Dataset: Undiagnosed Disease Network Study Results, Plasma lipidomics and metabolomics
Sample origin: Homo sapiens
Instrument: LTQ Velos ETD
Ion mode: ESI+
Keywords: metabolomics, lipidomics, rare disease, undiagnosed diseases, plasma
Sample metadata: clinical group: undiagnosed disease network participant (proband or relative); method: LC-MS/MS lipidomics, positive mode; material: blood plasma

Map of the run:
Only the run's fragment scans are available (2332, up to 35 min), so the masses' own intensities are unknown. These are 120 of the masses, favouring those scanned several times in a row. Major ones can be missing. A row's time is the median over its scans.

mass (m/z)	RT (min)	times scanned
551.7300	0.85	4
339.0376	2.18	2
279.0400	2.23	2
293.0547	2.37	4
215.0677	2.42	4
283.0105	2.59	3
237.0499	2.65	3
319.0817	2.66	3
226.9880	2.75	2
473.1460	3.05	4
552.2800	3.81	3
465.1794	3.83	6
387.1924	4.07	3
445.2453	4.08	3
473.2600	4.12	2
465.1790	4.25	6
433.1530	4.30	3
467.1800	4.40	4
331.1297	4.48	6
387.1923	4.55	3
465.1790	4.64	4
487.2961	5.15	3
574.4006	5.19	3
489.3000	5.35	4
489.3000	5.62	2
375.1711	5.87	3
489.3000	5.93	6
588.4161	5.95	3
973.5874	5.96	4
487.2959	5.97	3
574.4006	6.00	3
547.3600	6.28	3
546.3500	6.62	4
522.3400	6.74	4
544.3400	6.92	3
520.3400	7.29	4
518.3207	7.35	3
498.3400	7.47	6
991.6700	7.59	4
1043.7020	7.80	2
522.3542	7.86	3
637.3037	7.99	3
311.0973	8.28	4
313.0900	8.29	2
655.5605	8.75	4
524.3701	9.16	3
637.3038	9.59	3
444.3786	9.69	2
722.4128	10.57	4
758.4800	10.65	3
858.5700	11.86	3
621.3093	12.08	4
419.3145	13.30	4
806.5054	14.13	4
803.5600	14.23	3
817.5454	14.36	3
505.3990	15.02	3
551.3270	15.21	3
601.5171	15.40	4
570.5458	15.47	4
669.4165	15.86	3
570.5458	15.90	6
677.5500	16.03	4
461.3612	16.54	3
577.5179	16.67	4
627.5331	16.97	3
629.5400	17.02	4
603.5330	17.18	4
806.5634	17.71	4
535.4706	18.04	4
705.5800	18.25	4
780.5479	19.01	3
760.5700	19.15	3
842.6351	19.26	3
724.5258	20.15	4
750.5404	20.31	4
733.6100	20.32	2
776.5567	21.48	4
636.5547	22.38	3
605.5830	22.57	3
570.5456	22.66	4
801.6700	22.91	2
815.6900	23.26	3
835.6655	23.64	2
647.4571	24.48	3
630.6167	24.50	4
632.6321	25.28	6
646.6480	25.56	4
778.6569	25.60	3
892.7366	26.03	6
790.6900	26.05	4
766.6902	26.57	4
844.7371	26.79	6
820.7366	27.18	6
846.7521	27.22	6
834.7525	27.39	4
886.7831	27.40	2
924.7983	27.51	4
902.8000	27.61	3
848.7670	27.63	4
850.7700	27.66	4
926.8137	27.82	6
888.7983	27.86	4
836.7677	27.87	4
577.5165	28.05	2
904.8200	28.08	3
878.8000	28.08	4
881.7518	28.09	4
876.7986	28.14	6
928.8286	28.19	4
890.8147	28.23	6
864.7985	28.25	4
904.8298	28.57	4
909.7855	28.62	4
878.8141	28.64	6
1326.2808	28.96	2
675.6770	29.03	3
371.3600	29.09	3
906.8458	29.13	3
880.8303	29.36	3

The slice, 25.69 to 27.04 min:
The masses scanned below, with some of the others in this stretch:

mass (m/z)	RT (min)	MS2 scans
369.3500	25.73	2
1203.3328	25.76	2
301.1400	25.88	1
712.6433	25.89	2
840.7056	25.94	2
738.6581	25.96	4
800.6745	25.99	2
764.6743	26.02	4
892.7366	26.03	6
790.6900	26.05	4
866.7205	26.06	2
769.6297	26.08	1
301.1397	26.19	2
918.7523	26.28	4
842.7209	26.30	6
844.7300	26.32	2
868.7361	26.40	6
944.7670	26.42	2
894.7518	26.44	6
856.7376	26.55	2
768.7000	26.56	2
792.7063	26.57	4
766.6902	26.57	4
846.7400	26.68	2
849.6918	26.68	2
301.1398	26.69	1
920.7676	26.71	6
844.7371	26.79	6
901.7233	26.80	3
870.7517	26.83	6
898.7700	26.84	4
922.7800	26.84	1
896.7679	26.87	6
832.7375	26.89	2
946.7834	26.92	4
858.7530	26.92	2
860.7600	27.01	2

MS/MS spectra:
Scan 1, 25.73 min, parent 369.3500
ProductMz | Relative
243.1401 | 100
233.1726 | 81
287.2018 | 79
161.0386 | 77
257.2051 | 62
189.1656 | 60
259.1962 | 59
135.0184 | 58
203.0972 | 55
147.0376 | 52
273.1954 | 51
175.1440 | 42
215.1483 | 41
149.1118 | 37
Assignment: Composition C27H45+; not identified further. A better scan would help confirm this. Some main peaks are unassigned, so the spectrum may be mixed.

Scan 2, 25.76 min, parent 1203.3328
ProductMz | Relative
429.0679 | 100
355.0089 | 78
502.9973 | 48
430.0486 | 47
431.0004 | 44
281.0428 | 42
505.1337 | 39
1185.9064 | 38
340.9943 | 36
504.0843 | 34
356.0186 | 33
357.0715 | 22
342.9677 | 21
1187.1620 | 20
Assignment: Likely siloxane background ion. A better scan would help confirm this. Confidence 0.93.

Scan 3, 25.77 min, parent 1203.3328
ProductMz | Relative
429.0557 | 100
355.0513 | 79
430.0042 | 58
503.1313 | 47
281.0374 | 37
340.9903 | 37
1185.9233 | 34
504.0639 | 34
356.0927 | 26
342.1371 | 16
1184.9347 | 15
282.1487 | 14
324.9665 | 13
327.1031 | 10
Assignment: Likely siloxane background ion. A better scan would help confirm this. Confidence 0.93.

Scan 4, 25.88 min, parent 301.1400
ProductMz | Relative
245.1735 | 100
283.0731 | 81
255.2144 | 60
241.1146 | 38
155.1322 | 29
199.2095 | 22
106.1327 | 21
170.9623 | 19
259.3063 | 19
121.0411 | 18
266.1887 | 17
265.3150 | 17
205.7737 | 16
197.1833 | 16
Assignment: Best ion formula, uncertain: C16H22NaO4+. A better scan would help confirm this.

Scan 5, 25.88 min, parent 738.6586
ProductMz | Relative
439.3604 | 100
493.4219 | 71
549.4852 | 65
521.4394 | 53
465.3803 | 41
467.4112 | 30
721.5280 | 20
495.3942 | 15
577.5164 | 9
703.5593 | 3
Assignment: Composition C45H88NO6+; not identified further.

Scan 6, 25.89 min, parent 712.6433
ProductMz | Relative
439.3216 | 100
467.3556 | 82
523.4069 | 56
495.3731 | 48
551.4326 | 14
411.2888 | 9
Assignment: Composition C43H86NO6+; not identified further. A better scan would help confirm this. Some main peaks are unassigned, so the spectrum may be mixed.

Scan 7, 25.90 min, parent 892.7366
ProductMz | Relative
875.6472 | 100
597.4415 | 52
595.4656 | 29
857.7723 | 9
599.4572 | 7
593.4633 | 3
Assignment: Best ion formula, uncertain: C57H98NO6+. Some main peaks are unassigned, so the spectrum may be mixed.

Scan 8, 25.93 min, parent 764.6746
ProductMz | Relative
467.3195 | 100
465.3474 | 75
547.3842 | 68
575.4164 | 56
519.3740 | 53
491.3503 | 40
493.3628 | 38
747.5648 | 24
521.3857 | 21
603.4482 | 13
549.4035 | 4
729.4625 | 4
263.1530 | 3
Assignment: Composition C47H90NO6+; not identified further. A better scan would help confirm this. Some main peaks are unassigned, so the spectrum may be mixed.

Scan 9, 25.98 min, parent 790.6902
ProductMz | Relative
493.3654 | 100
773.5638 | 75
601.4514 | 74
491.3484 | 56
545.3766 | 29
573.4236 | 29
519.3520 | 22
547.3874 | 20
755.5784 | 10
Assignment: Composition C49H92NO6+; not identified further. A better scan would help confirm this. Some main peaks are unassigned, so the spectrum may be mixed.

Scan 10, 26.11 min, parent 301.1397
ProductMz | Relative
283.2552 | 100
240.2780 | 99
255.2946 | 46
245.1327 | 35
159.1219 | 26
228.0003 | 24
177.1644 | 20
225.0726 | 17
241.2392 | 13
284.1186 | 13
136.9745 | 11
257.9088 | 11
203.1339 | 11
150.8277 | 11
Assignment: Best ion formula, uncertain: C16H22NaO4+. A better scan would help confirm this.

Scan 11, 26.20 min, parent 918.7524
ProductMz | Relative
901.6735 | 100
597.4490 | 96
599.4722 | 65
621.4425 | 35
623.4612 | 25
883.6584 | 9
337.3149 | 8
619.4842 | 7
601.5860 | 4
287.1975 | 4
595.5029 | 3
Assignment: Best ion formula, uncertain: C59H100NO6+.

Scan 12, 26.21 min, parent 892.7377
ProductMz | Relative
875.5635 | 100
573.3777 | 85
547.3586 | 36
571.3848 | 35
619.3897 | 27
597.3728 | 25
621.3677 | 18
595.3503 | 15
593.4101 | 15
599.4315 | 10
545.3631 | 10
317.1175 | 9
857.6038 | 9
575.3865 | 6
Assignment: Assigned product ions: 599.4315 C37H59O6+, 317.1175 C21H17O3+. Best ion formula, uncertain: C57H98NO6+. Some main peaks are unassigned, so the spectrum may be mixed.

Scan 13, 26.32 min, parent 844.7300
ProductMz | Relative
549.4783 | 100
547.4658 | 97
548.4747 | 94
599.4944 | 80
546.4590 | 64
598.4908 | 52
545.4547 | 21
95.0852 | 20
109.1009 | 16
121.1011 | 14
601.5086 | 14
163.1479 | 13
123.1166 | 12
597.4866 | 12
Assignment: Best ion formula, uncertain: C53H96NO6+. The selected precursor is its M+2 isotope peak.

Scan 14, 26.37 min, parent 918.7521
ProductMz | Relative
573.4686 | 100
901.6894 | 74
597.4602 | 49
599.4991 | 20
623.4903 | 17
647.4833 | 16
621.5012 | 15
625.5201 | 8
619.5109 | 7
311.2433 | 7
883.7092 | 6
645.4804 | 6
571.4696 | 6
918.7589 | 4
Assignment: Assigned ions: 625.5201 C41H69O4+, 571.4696 C37H63O4+. Composition C59H100NO6+; not identified further.

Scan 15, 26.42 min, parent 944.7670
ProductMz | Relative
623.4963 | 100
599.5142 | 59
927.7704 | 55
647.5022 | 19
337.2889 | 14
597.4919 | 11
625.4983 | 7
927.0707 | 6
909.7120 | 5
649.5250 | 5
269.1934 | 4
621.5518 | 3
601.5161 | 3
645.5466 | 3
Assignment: Fragments: 647.5022 C43H67O4+, 337.2889 C25H37+. Composition C61H102NO6+; not identified further.

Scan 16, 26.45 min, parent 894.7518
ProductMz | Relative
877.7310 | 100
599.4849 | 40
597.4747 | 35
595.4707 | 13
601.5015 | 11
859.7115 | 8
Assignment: Composition C57H100NO6+; not identified further.

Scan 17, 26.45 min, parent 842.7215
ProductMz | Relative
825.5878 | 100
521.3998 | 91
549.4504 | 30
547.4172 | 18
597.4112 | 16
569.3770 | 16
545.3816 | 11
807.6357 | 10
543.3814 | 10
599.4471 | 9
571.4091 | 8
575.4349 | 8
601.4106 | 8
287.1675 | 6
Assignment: Assigned product ions: 549.4504 C34H61O5+, 545.3816 C33H53O6+. Best ion formula, uncertain: C53H96NO6+. Some main peaks are unassigned, so the spectrum may be mixed.

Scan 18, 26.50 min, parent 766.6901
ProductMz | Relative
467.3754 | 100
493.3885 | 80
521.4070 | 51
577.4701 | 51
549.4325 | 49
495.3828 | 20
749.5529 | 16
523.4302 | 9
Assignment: Best ion formula, uncertain: C47H92NO6+. Some main peaks are unassigned, so the spectrum may be mixed.

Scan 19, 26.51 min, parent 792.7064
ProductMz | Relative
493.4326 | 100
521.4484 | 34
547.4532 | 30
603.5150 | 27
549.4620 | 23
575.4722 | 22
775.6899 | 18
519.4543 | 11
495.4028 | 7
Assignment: Composition C49H94NO6+; not identified further.

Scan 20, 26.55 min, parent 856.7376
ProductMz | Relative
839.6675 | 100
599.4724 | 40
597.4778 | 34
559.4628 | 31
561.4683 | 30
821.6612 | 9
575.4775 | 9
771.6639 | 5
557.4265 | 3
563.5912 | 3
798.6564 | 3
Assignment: Best ion formula, uncertain: C54H98NO6+. Some main peaks are unassigned, so the spectrum may be mixed.

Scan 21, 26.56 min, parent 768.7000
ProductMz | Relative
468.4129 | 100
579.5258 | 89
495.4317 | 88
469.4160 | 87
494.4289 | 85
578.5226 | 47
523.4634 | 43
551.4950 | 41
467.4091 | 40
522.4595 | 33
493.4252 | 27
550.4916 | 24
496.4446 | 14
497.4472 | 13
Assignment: Best ion formula, uncertain: C47H92NO6+. The selected precursor is its M+2 isotope peak.

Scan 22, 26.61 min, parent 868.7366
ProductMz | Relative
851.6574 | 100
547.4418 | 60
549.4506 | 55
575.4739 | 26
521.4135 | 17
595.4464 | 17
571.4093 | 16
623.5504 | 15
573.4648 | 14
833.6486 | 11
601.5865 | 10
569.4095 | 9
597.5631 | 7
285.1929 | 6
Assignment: Best ion formula, uncertain: C55H98NO6+. Some main peaks are unassigned, so the spectrum may be mixed.

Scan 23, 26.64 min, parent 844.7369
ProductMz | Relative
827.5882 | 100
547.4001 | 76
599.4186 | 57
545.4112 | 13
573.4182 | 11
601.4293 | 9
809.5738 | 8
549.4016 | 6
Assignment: Best ion formula, uncertain: C53H98NO6+. Some main peaks are unassigned, so the spectrum may be mixed.

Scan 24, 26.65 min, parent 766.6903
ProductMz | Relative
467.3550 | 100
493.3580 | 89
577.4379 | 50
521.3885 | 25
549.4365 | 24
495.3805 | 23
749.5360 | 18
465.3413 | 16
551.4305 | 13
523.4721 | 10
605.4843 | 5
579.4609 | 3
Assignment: Best ion formula, uncertain: C47H92NO6+. Some main peaks are unassigned, so the spectrum may be mixed.

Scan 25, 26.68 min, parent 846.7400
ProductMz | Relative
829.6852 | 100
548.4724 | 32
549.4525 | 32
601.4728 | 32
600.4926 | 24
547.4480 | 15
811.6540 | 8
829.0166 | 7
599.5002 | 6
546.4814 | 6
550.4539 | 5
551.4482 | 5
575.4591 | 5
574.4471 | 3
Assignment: Best ion formula, uncertain: C53H98NO6+. The selected precursor is its M+2 isotope peak.

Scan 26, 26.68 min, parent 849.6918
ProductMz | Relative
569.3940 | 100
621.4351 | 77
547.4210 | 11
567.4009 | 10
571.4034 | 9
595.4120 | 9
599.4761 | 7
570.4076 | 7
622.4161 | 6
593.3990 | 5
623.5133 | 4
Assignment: Composition C53H94NaO6+; not identified further. A better scan would help confirm this. Some main peaks are unassigned, so the spectrum may be mixed.

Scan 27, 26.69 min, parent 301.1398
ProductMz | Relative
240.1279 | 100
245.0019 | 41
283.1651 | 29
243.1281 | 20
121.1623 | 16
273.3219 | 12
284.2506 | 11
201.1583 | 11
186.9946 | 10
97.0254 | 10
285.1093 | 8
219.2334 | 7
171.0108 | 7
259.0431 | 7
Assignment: Best ion formula, uncertain: C16H22NaO4+. This ion alone may not settle the call.

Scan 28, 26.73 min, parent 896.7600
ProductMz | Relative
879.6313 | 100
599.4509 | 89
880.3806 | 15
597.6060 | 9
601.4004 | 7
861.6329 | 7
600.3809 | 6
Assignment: Best ion formula, uncertain: C57H100NO6+. The selected precursor is its M+2 isotope peak.

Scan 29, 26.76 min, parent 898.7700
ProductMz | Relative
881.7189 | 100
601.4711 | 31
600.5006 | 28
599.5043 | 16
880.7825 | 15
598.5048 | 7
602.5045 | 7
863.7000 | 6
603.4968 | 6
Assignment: Best ion formula, uncertain: C57H102NO6+. The selected precursor is its M+2 isotope peak.

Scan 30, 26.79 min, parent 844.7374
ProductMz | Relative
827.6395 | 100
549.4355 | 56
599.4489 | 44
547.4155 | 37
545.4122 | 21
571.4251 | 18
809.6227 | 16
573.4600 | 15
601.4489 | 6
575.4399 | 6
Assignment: Best ion formula, uncertain: C53H98NO6+. Some main peaks are unassigned, so the spectrum may be mixed.

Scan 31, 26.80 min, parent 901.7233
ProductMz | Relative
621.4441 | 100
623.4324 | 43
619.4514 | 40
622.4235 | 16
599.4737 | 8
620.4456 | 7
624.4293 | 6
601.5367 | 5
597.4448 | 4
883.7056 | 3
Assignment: Composition C57H98NaO6+; not identified further. A better scan would help confirm this.

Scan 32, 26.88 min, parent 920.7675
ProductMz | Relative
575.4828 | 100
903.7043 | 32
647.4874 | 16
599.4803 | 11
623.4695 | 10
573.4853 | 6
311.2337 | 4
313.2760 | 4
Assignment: Peaks explained: 575.4828 C40H63O2+, 573.4853 C37H65O4+. Best ion formula, uncertain: C59H102NO6+.

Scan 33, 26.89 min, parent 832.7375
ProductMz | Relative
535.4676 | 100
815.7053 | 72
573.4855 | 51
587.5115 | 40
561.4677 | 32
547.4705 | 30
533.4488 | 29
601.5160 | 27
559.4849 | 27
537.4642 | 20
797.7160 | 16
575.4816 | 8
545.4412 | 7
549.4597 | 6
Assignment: Fragments: 601.5160 C39H69O4+, 573.4855 C37H65O4+, 547.4705 C35H63O4+. Composition C52H98NO6+; not identified further.

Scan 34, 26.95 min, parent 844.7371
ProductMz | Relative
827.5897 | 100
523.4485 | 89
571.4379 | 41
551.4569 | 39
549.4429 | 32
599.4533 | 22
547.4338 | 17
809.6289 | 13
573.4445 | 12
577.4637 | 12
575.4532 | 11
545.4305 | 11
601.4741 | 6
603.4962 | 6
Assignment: Fragments: 603.4962 C38H67O5+, 547.4338 C34H59O5+. Best ion formula, uncertain: C53H98NO6+. Some main peaks are unassigned, so the spectrum may be mixed.

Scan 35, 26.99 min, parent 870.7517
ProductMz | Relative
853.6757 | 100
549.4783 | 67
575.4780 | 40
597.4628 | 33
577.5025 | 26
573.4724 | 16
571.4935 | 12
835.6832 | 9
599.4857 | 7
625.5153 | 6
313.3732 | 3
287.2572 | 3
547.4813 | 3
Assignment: Composition C55H100NO6+; not identified further. Some main peaks are unassigned, so the spectrum may be mixed.

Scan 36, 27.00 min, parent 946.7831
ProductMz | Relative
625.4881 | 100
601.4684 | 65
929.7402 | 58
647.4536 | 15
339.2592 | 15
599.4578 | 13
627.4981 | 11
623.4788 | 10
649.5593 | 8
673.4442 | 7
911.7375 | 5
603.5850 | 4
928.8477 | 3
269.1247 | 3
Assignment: Peaks explained: 627.4981 C40H67O5+, 603.5850 C44H75+. Best ion formula, uncertain: C61H104NO6+.

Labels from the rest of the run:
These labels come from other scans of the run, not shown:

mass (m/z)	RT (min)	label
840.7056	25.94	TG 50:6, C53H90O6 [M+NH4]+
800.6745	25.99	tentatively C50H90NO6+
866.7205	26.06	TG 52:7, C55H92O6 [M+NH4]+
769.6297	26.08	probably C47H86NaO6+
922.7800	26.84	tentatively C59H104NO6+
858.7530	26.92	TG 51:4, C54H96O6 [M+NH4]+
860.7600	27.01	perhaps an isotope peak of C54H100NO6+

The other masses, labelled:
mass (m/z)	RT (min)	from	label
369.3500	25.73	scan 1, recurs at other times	probably C27H45+ (the spectrum may be mixed) (perhaps background, or a peak's tail)
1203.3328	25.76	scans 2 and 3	probably a siloxane background ion
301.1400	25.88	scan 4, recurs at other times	tentatively C16H22NaO4+ (perhaps background, or a peak's tail)
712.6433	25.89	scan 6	probably C43H86NO6+ (the spectrum may be mixed)
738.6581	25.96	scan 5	probably C45H88NO6+
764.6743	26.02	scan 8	probably C47H90NO6+ (the spectrum may be mixed)
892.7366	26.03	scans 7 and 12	tentatively C57H98NO6+ (the spectrum may be mixed)
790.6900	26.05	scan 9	probably C49H92NO6+ (the spectrum may be mixed)
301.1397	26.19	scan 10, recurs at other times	tentatively C16H22NaO4+ (perhaps background, or a peak's tail)
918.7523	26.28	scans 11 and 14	tentatively C59H100NO6+
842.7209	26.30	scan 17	tentatively C53H96NO6+ (the spectrum may be mixed)
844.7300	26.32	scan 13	perhaps an isotope peak of C53H96NO6+
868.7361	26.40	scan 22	tentatively C55H98NO6+ (the spectrum may be mixed)
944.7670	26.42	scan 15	probably C61H102NO6+
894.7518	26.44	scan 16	probably C57H100NO6+
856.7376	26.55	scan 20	tentatively C54H98NO6+ (the spectrum may be mixed)
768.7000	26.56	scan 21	perhaps an isotope peak of C47H92NO6+
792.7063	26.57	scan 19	probably C49H94NO6+
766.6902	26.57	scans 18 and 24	tentatively C47H92NO6+ (the spectrum may be mixed)
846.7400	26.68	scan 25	perhaps an isotope peak of C53H98NO6+
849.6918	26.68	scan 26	probably C53H94NaO6+ (the spectrum may be mixed)
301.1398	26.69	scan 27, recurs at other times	tentatively C16H22NaO4+ (perhaps background, or a peak's tail)
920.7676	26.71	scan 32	tentatively C59H102NO6+
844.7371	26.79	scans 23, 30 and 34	tentatively C53H98NO6+ (the spectrum may be mixed)
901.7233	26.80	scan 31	probably C57H98NaO6+
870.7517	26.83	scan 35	probably C55H100NO6+ (the spectrum may be mixed)
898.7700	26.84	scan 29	perhaps an isotope peak of C57H102NO6+
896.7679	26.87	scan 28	perhaps an isotope peak of C57H100NO6+
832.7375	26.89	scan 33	probably C52H98NO6+
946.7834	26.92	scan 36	tentatively C61H104NO6+